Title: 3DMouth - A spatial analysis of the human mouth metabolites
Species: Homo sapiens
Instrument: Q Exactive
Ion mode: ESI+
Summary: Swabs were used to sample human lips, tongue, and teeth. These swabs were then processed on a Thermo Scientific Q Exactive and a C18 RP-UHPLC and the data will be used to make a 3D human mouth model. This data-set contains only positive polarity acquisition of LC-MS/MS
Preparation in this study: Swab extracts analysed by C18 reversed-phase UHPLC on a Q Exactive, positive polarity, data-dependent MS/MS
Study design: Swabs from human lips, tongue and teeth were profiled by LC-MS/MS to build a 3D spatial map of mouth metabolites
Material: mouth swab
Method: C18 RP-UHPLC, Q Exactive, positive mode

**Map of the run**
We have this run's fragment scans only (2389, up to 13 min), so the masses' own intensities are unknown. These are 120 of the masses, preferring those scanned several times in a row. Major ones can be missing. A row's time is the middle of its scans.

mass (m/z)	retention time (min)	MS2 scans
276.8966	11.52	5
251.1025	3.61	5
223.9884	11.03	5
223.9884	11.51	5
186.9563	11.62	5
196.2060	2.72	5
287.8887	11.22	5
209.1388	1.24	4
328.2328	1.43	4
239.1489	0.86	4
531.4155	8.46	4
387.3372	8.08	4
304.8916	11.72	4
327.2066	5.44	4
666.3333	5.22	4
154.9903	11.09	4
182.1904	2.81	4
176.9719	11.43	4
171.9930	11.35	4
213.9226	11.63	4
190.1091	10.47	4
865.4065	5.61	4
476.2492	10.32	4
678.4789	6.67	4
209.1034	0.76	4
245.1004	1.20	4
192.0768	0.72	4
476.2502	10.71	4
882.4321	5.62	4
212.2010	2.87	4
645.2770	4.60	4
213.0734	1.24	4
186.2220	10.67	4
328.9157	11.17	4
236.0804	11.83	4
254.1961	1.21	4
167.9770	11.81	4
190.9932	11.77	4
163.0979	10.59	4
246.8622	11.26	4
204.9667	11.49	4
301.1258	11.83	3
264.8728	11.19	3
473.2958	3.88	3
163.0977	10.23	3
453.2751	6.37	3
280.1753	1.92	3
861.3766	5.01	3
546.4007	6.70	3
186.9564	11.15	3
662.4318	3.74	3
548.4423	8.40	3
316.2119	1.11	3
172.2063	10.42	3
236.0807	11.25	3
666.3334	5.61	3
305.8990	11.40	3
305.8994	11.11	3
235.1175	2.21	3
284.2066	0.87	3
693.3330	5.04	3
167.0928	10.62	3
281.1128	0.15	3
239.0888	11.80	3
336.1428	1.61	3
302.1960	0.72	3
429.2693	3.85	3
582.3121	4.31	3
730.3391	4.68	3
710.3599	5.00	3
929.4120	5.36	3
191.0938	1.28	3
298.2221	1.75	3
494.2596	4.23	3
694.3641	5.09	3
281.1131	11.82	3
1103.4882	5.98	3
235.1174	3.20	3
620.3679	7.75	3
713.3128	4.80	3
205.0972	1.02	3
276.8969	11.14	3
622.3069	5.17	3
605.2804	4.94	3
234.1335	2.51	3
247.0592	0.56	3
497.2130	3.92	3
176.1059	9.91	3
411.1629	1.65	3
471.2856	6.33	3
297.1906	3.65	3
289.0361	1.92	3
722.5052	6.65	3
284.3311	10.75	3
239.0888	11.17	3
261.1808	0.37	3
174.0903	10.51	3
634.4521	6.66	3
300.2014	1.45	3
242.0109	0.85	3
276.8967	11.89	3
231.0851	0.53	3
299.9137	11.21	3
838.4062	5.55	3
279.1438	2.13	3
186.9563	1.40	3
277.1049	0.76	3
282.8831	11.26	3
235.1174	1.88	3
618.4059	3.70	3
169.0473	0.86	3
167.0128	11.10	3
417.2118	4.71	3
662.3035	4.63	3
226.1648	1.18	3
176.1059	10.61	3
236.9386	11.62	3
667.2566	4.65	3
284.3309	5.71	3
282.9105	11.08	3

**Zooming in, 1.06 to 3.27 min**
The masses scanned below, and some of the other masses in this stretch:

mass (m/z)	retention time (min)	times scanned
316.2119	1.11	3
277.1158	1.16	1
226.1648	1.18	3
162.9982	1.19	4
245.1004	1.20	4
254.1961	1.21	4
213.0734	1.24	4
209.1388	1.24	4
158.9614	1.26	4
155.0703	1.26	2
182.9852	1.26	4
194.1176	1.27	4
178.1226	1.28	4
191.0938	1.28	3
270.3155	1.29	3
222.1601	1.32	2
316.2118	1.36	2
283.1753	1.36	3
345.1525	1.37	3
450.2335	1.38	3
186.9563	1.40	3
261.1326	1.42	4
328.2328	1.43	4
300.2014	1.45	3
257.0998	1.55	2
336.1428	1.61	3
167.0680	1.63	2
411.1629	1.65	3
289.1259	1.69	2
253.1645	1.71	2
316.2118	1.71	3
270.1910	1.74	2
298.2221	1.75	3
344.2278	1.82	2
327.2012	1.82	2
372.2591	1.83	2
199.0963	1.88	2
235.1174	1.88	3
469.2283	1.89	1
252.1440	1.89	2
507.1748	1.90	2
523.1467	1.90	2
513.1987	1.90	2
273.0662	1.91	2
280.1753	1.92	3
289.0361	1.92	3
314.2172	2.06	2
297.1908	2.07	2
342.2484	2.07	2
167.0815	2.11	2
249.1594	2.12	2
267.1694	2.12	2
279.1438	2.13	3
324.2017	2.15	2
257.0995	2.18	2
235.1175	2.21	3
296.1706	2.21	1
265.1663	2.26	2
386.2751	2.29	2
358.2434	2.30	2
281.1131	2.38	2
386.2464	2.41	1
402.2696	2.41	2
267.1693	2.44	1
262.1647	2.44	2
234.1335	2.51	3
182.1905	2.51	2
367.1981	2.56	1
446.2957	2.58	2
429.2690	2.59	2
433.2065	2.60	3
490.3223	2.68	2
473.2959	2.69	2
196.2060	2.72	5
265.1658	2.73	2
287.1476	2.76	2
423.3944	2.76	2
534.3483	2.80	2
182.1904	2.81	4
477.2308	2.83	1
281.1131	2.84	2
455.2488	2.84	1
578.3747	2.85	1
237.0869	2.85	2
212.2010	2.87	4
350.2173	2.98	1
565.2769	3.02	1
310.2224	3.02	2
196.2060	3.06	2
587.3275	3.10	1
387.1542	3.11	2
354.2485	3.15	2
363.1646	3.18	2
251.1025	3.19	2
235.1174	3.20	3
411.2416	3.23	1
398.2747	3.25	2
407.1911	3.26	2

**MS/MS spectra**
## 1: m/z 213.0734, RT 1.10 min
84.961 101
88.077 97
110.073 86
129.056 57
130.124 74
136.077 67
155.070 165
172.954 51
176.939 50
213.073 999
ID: No formula scored well. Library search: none.

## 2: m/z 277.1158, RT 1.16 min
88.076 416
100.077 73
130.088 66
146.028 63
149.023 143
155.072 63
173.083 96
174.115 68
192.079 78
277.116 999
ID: By mass alone: 88.076 C4H10NO+. No formula scored well. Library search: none.

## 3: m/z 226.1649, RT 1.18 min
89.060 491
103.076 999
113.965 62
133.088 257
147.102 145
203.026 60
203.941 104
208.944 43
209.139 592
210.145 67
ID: Precursor loses NH3 to 209.139. Fragment formulas: 209.139 C9H21O5+, 147.102 C7H15O3+, 103.076 C5H11O2+, 89.060 C4H9O2+. [M+NH4]+ of C9H20O5, probably COCCOCCOCCOCCO. Confidence 0.81. Class: Organooxygen compounds.
Candidates for C9H20O5 [M+NH4]+, with the chance of each:
- COCCOCCOCCOCCO 81%
- not listed 19%

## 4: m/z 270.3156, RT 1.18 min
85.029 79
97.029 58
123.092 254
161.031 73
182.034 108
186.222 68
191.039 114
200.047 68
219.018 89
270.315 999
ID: Tentative composition C18H40N+.

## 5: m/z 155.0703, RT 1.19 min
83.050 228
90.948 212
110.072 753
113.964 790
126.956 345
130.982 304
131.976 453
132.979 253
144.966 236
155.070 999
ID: Tentative composition C8H11O3+. This scan alone may not settle the call. Some main peaks are unassigned, so the spectrum may be mixed.

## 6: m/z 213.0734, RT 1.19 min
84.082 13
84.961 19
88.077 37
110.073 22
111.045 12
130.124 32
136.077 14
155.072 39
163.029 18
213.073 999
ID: No formula scored well. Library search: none.

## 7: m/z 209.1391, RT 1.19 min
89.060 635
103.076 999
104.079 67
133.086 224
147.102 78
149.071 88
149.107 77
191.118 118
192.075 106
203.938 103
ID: Comes out with scan 3, and the two masses fit one molecule, C9H20O5, as [M+NH4]+ there and [M+H]+ here. Assigned product ions: 147.102 C7H15O3+, 103.076 C5H11O2+, 89.060 C4H9O2+. [M+H]+ of C9H20O5, probably COCCOCCOCCOCCO. Confidence 0.74. Class: Organooxygen compounds.
Candidates for C9H20O5 [M+H]+, with the chance of each:
- COCCOCCOCCOCCO 74%
- not listed 26%

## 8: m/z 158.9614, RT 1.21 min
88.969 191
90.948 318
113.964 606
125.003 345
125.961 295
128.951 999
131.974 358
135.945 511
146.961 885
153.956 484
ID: Reads as salt cluster ion. Confidence 0.80.

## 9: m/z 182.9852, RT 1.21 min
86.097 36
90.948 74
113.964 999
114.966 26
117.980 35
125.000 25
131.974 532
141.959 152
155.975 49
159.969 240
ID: Reads as inorganic or metal-containing ion. Confidence 0.80.

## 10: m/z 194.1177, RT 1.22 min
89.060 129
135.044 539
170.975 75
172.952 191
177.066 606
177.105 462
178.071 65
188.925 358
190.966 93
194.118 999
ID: Precursor loses C3H9N to 135.044. Ion formula C11H16NO2+; adduct and structure open.

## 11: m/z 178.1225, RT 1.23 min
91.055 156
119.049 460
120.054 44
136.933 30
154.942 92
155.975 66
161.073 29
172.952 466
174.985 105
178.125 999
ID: Precursor loses C3H9N to 119.049. Assigned ions: 119.049 C8H7O+, 91.055 C7H7+. Tentative composition C11H16NO+.

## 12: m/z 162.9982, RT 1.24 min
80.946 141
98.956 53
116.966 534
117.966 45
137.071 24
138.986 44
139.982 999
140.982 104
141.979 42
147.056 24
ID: Reads as inorganic or metal-containing ion. Confidence 0.80.

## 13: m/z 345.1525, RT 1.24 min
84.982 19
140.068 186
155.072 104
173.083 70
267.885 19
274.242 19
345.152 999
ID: Ion formula C14H26NaO8+; adduct and structure open. Another ion of the same compound would help confirm this.

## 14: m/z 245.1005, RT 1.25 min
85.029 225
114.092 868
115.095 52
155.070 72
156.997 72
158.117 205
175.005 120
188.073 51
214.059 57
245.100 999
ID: Tentative composition C10H14N4NaO2+. This scan alone may not settle the call. Confidence 0.80.

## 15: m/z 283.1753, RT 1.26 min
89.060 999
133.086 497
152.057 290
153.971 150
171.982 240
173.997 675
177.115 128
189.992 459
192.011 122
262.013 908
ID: Ion formula C12H27O7+; adduct and structure open. This scan alone may not settle the call. Some main peaks are unassigned, so the spectrum may be mixed.

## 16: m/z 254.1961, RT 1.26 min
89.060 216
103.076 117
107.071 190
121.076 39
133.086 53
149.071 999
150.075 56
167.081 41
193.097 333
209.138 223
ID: Precursor loses C2H7N to 209.138. Tentative composition C11H28NO5+. This scan alone may not settle the call. Some main peaks are unassigned, so the spectrum may be mixed.

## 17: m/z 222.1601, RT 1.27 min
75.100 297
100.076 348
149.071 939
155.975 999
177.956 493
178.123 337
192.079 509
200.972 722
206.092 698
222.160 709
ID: Likely formula C12H19N3O ([M+H]+, ion C12H20N3O+). Some main peaks are unassigned, so the spectrum may be mixed.

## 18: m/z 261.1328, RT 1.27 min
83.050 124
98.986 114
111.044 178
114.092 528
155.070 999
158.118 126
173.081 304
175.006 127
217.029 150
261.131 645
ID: Probably not a sample metabolite as such: magnesium adduct ion, MgC12H19N3O2+. Confidence 0.65.

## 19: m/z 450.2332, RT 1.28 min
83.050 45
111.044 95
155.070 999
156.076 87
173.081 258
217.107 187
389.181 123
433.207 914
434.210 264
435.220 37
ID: Precursor loses NH3 to 433.207. Fragments: 433.207 C20H33O10+, 389.181 C18H29O9+. [M+NH4]+ of C20H32O10, probably 1,4,7,14,17,20-hexaoxacyclohexacosane-8,13,21,26-tetrone, O=C1CCCCC(=O)OCCOCCOC(=O)CCCCC(=O)OCCOCCO1. Confidence 0.74. Class: Carboxylic acids and derivatives.
Candidates for C20H32O10 [M+NH4]+, with the chance of each:
- 1,4,7,14,17,20-hexaoxacyclohexacosane-8,13,21,26-tetrone, O=C1CCCCC(=O)OCCOCCOC(=O)CCCCC(=O)OCCOCCO1 74%
- not listed 26%

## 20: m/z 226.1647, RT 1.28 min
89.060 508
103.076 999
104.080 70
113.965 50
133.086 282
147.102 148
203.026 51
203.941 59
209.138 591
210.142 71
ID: Precursor loses NH3 to 209.138. [M+NH4]+ of C9H20O5, probably COCCOCCOCCOCCO. Confidence 0.81. Class: Organooxygen compounds.
Candidates for C9H20O5 [M+NH4]+, with the chance of each:
- COCCOCCOCCOCCO 81%
- not listed 19%

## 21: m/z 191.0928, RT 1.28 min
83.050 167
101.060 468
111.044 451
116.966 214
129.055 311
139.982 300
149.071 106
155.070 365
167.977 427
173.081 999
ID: Likely formula C8H14O5 ([M+H]+, ion C8H15O5+). This scan alone may not settle the call. Confidence 0.92.
Candidates for C8H14O5 [M+H]+, with the chance of each:
- 6-(2-hydroxyethoxy)-6-oxohexanoic acid, O=C(O)CCCCC(=O)OCCO 34%
- 5-(2-hydroxy-1,3-dioxolan-2-yl)pentanoic acid, O=C(O)CCCCC1(O)OCCO1 4%
- not listed 62%

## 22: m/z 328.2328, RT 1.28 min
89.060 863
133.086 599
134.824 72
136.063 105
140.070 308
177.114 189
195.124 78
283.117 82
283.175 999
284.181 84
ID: Precursor loses C2H7N to 283.175. Tentative composition C14H34NO7+. Confidence 0.90. Class: Organooxygen compounds.

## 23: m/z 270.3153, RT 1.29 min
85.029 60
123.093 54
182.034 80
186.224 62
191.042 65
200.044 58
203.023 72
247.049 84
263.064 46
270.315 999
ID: Tentative composition C18H40N+. This scan alone may not settle the call.

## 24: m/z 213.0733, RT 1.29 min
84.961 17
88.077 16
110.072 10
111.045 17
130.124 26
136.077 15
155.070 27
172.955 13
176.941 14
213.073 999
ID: Tentative composition C8H14NaO5+.

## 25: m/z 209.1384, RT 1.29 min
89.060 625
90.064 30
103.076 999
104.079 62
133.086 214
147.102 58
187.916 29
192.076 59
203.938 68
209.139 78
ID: Elutes with scan 3, and the two masses fit one molecule, C9H20O5, as [M+NH4]+ there and [M+H]+ here. [M+H]+ of C9H20O5, probably COCCOCCOCCOCCO. Confidence 0.73. Class: Organooxygen compounds.
Candidates for C9H20O5 [M+H]+, with the chance of each:
- COCCOCCOCCOCCO 73%
- not listed 27%

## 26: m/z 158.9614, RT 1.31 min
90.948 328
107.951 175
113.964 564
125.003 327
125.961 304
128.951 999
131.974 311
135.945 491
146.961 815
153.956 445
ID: Reads as salt cluster ion. Confidence 0.80.

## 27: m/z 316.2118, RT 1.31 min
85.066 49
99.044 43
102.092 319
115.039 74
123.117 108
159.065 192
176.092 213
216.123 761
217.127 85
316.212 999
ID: [M+H]+ of C16H29NO5; best candidate, uncertain: COC(=O)CCC(=O)OCCN1C(C)(C)CC(O)CC1(C)C. Confidence 0.65.
Candidates for C16H29NO5 [M+H]+, with the chance of each:
- COC(=O)CCC(=O)OCCN1C(C)(C)CC(O)CC1(C)C 65%
- C=C(CC(=O)OC)OOCCN1C(C)(C)CC(O)CC1(C)C 6%
- COC(=O)CCC(=O)OCCN1C(C)(C)CCC(O)C1(C)C 3%
- not listed 26%

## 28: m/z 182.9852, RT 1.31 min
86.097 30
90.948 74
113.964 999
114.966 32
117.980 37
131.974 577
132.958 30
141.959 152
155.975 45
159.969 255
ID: Reads as inorganic or metal-containing ion. Confidence 0.80.

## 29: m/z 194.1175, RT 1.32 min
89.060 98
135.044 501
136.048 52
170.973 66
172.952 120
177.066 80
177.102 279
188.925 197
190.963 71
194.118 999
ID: Precursor loses C3H9N to 135.044. Ion formula C11H16NO2+; adduct and structure open.

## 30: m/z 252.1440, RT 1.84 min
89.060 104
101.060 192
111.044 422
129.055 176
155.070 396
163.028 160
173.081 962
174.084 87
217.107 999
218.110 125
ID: Tentatively 6-[2-(2-hydroxyethoxy)ethoxy]-6-oxohexanoic acid, O=C(O)CCCCC(=O)OCCOCCO or a related isomer (C10H18O6, [M+NH4]+). Confidence 0.52.
Candidates for C10H18O6 [M+NH4]+, with the chance of each:
- 6-[2-(2-hydroxyethoxy)ethoxy]-6-oxohexanoic acid, O=C(O)CCCCC(=O)OCCOCCO 41%
- bis(2-hydroxyethyl) hexanedioate, O=C(CCCCC(=O)OCCO)OCCO 22%
- bis(2-hydroxyethyl) 3-methylpentanedioate, CC(CC(=O)OCCO)CC(=O)OCCO 4%
- not listed 33%

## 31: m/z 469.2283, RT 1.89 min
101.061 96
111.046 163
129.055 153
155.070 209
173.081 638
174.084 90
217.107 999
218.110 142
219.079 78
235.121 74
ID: Elutes with scan 30, and together they fit one molecule, C10H18O6, as [M+NH4]+ there and [2M+H]+ here. That would make the ion C20H37O12+.

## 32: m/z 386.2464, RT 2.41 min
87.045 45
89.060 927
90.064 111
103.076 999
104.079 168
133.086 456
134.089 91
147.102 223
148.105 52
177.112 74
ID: [M+H]+ of C17H36O9; best candidate, uncertain: COCCOCCOCCOCCOCCOCCOCCOCCO. Confidence 0.59. Class: Organooxygen compounds. What was isolated is the M+1 isotope of that ion.

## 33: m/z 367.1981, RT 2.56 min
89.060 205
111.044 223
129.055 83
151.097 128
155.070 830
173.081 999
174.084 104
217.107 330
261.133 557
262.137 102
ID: Likely formula C16H30O9 ([M+H]+, ion C16H31O9+). Confidence 1.00.
Candidates for C16H30O9 [M+H]+, with the chance of each:
- O=C(O)CCCCC(=O)OCCOCCOCCOCCOCCO 16%
- O=C(CCCCC(=O)OCCOCCOCCO)OCCOCCO (in silico) 6%
- not listed 78%

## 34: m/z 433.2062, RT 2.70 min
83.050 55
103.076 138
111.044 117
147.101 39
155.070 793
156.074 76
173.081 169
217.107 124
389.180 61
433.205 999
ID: Likely formula C18H34O10 ([M+Na]+, ion C18H34NaO10+). Another ion of the same compound would help confirm this. Confidence 0.91.

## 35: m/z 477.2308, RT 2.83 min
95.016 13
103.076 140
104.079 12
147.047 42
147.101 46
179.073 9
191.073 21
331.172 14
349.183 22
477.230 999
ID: Tentatively O=C(O)CCCCC(=O)OCCOCCOCCOCCOCCOCCOCCO or a related isomer (C20H38O11, [M+Na]+). Another ion of the same compound would help confirm this. Confidence 0.51.

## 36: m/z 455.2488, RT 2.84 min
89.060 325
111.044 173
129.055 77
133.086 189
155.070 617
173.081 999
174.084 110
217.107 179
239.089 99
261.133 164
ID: Appears at about the same time as scan 35, and the two masses fit one molecule, C20H38O11, as [M+Na]+ there and [M+H]+ here. That would make the ion C20H39O11+.
Candidates for C20H38O11 [M+H]+, with the chance of each:
- O=C(O)CCCCC(=O)OCCOCCOCCOCCOCCOCCOCCO 43%
- not listed 57%

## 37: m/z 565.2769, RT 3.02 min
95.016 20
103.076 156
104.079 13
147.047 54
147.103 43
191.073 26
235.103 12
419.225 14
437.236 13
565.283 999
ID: Likely formula C24H46O13 ([M+Na]+, ion C24H46NaO13+). Another ion of the same compound would help confirm this. Confidence 0.92.

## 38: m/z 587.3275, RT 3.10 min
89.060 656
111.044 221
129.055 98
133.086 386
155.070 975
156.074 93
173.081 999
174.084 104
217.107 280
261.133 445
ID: Ion formula C26H51O14+; adduct and structure open. Confidence 0.99.

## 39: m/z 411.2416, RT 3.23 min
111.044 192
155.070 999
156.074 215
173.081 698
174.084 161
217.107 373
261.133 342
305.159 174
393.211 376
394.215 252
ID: Precursor loses NH3 to 394.215. Ranked ion formulas (unconfirmed): C20H35N4O3S+ 0.39. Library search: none.

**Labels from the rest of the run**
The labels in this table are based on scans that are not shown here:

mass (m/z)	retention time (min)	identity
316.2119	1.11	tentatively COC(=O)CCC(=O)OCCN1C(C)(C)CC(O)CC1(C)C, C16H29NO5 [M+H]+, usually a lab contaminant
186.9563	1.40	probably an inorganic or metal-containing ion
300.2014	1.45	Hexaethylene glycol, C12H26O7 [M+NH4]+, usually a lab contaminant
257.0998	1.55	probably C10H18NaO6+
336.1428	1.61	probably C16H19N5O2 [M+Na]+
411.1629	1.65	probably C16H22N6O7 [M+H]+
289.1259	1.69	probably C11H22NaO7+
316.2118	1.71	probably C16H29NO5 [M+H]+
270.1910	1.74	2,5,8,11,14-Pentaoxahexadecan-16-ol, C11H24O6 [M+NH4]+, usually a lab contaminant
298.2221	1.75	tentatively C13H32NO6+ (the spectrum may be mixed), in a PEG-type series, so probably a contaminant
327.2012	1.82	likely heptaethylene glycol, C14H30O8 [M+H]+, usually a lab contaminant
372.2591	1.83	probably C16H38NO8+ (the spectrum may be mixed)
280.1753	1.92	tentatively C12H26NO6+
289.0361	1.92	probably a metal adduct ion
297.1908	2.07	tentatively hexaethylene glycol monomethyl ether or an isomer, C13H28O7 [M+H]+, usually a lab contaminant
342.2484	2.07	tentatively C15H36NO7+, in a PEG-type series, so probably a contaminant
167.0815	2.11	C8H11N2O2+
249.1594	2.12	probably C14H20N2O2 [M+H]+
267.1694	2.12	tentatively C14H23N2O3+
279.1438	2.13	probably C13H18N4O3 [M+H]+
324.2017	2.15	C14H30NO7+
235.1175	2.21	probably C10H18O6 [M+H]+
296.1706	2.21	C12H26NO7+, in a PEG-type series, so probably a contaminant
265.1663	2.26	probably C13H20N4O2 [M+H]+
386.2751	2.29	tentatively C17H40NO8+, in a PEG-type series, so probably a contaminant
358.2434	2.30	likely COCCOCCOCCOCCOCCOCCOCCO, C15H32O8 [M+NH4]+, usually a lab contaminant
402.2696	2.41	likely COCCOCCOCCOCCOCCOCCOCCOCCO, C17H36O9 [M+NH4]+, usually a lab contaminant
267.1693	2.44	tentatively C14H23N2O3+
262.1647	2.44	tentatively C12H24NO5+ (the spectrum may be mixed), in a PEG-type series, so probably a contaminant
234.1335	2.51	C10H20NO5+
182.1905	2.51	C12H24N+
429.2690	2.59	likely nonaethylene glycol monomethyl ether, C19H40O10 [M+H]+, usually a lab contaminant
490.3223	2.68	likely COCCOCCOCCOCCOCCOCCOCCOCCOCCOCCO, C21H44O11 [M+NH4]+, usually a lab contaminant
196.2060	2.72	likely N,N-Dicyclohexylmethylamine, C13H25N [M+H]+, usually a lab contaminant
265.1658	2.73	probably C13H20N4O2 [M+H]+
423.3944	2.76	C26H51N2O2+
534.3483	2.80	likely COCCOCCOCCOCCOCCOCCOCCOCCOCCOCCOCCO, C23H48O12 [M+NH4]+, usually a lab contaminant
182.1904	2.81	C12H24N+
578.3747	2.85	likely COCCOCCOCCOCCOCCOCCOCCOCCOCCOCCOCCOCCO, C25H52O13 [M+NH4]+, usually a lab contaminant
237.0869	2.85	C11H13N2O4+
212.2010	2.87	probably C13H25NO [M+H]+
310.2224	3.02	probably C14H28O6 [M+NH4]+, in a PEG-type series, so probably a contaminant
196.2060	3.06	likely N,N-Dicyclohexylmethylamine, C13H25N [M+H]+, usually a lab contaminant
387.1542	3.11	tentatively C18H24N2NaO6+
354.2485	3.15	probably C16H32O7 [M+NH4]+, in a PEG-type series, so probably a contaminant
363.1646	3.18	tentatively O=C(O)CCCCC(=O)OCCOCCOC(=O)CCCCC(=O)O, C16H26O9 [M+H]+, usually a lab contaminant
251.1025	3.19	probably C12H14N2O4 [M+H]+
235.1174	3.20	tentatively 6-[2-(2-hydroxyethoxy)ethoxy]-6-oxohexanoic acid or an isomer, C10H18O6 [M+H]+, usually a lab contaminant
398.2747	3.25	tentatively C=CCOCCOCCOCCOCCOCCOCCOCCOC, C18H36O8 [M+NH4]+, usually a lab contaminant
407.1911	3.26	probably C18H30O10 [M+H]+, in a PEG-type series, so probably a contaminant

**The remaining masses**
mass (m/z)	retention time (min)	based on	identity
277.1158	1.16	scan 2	unknown
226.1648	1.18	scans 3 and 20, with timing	probably [M+NH4]+ of the molecule that gives 209.1388 (likely COCCOCCOCCOCCO), usually a lab contaminant
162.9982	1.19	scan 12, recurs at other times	probably an inorganic or metal-containing ion (perhaps background, or a peak's tail)
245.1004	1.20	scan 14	tentatively C10H14N4NaO2+
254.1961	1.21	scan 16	tentatively C11H28NO5+ (the spectrum may be mixed)
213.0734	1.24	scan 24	tentatively C8H14NaO5+
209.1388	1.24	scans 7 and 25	likely COCCOCCOCCOCCO, C9H20O5 [M+H]+, usually a lab contaminant
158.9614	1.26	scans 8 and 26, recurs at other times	probably a salt cluster ion (perhaps background, or a peak's tail)
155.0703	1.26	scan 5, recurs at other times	tentatively C8H11O3+ (the spectrum may be mixed) (perhaps background, or a peak's tail)
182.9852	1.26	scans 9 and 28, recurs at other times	probably an inorganic or metal-containing ion (perhaps background, or a peak's tail)
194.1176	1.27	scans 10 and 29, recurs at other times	probably C11H16NO2+ (perhaps background, or a peak's tail)
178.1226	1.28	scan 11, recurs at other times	tentatively C11H16NO+ (perhaps background, or a peak's tail)
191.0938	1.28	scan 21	probably C8H14O5 [M+H]+
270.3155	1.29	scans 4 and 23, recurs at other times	tentatively C18H40N+ (perhaps background, or a peak's tail)
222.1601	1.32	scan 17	probably C12H19N3O [M+H]+ (the spectrum may be mixed)
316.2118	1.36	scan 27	tentatively COC(=O)CCC(=O)OCCN1C(C)(C)CC(O)CC1(C)C, C16H29NO5 [M+H]+, usually a lab contaminant
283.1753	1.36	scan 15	probably C12H27O7+ (the spectrum may be mixed)
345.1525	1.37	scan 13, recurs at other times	probably C14H26NaO8+ (perhaps background, or a peak's tail)
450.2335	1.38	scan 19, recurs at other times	likely 1,4,7,14,17,20-hexaoxacyclohexacosane-8,13,21,26-tetrone, C20H32O10 [M+NH4]+, usually a lab contaminant (perhaps background, or a peak's tail)
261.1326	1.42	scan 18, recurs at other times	probably a magnesium adduct ion (perhaps background, or a peak's tail)
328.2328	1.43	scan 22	tentatively C14H34NO7+
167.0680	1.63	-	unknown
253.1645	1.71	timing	probably [M+H]+ of the molecule that gives 270.1910 (2,5,8,11,14-Pentaoxahexadecan-16-ol), usually a lab contaminant
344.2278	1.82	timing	probably [M+NH4]+ of the molecule that gives 327.2012 (likely heptaethylene glycol), usually a lab contaminant
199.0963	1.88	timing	probably [M+H-2H2O]+ of the molecule that gives 252.1440 (C10H18O6), usually a lab contaminant
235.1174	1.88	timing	probably [M+H]+ of the molecule that gives 252.1440 (C10H18O6), usually a lab contaminant
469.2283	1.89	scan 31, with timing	probably [2M+H]+ of the molecule that gives 252.1440 (C10H18O6), usually a lab contaminant
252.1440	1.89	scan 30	tentatively 6-[2-(2-hydroxyethoxy)ethoxy]-6-oxohexanoic acid or an isomer, C10H18O6 [M+NH4]+, usually a lab contaminant
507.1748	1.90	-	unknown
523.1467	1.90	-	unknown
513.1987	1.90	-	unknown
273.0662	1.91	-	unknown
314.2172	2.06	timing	probably [M+NH4]+ of the molecule that gives 297.1908 (tentatively hexaethylene glycol monomethyl ether or an isomer), usually a lab contaminant
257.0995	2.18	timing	probably [M+Na]+ of the molecule that gives 235.1175 (C10H18O6)
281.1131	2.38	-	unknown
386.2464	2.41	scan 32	perhaps an isotope peak of C17H37O9+
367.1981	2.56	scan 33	probably C16H30O9 [M+H]+, in a PEG-type series, so probably a contaminant
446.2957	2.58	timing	probably [M+NH4]+ of the molecule that gives 429.2690 (likely nonaethylene glycol monomethyl ether), usually a lab contaminant
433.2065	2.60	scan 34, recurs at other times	probably C18H34O10 [M+Na]+ (perhaps background, or a peak's tail)
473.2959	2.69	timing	probably [M+H]+ of the molecule that gives 490.3223 (likely COCCOCCOCCOCCOCCOCCOCCOCCOCCOCCO), usually a lab contaminant
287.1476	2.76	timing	probably [M+Na]+ of the molecule that gives 265.1658 (C13H20N4O2)
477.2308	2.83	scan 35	tentatively O=C(O)CCCCC(=O)OCCOCCOCCOCCOCCOCCOCCO or an isomer, C20H38O11 [M+Na]+, usually a lab contaminant
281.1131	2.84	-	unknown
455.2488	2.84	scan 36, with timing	probably [M+H]+ of the molecule that gives 477.2308 (tentatively O=C(O)CCCCC(=O)OCCOCCOCCOCCOCCOCCOCCO or an isomer), usually a lab contaminant
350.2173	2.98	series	likely a PEG-type polymer or detergent, in a series with steps of C2H4O
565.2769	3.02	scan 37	probably C24H46O13 [M+Na]+
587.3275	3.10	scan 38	C26H51O14+, in a PEG-type series, so probably a contaminant
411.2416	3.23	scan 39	unknown

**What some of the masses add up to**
- At 1.24 min, 2 masses probably come from one molecule, likely COCCOCCOCCOCCO (C9H20O5), usually a lab contaminant: 209.1388 [M+H]+ and 226.1648 [M+NH4]+.
- At 1.74 min, 2 masses probably come from one molecule, 2,5,8,11,14-Pentaoxahexadecan-16-ol (C11H24O6), usually a lab contaminant: 270.1910 [M+NH4]+ and 253.1645 [M+H]+.
- At 1.82 min, 2 masses probably come from one molecule, likely heptaethylene glycol (C14H30O8), usually a lab contaminant: 327.2012 [M+H]+ and 344.2278 [M+NH4]+.
- At 1.89 min, 4 masses probably come from one molecule, tentatively 6-[2-(2-hydroxyethoxy)ethoxy]-6-oxohexanoic acid or an isomer (C10H18O6), usually a lab contaminant: 252.1440 [M+NH4]+, 235.1174 [M+H]+, 199.0963 [M+H-2H2O]+ and 469.2283 [2M+H]+.
- At 2.07 min, 2 masses probably come from one molecule, tentatively hexaethylene glycol monomethyl ether or an isomer (C13H28O7), usually a lab contaminant: 297.1908 [M+H]+ and 314.2172 [M+NH4]+.
- At 2.21 min, 2 masses probably come from one molecule, C10H18O6: 235.1175 [M+H]+ and 257.0995 [M+Na]+.
- At 2.59 min, 2 masses probably come from one molecule, likely nonaethylene glycol monomethyl ether (C19H40O10), usually a lab contaminant: 429.2690 [M+H]+ and 446.2957 [M+NH4]+.
- At 2.68 min, 2 masses probably come from one molecule, likely COCCOCCOCCOCCOCCOCCOCCOCCOCCOCCO (C21H44O11), usually a lab contaminant: 490.3223 [M+NH4]+ and 473.2959 [M+H]+.
- At 2.73 min, 2 masses probably come from one molecule, C13H20N4O2: 265.1658 [M+H]+ and 287.1476 [M+Na]+.
- At 2.83 min, 2 masses probably come from one molecule, tentatively O=C(O)CCCCC(=O)OCCOCCOCCOCCOCCOCCOCCO or an isomer (C20H38O11), usually a lab contaminant: 477.2308 [M+Na]+ and 455.2488 [M+H]+.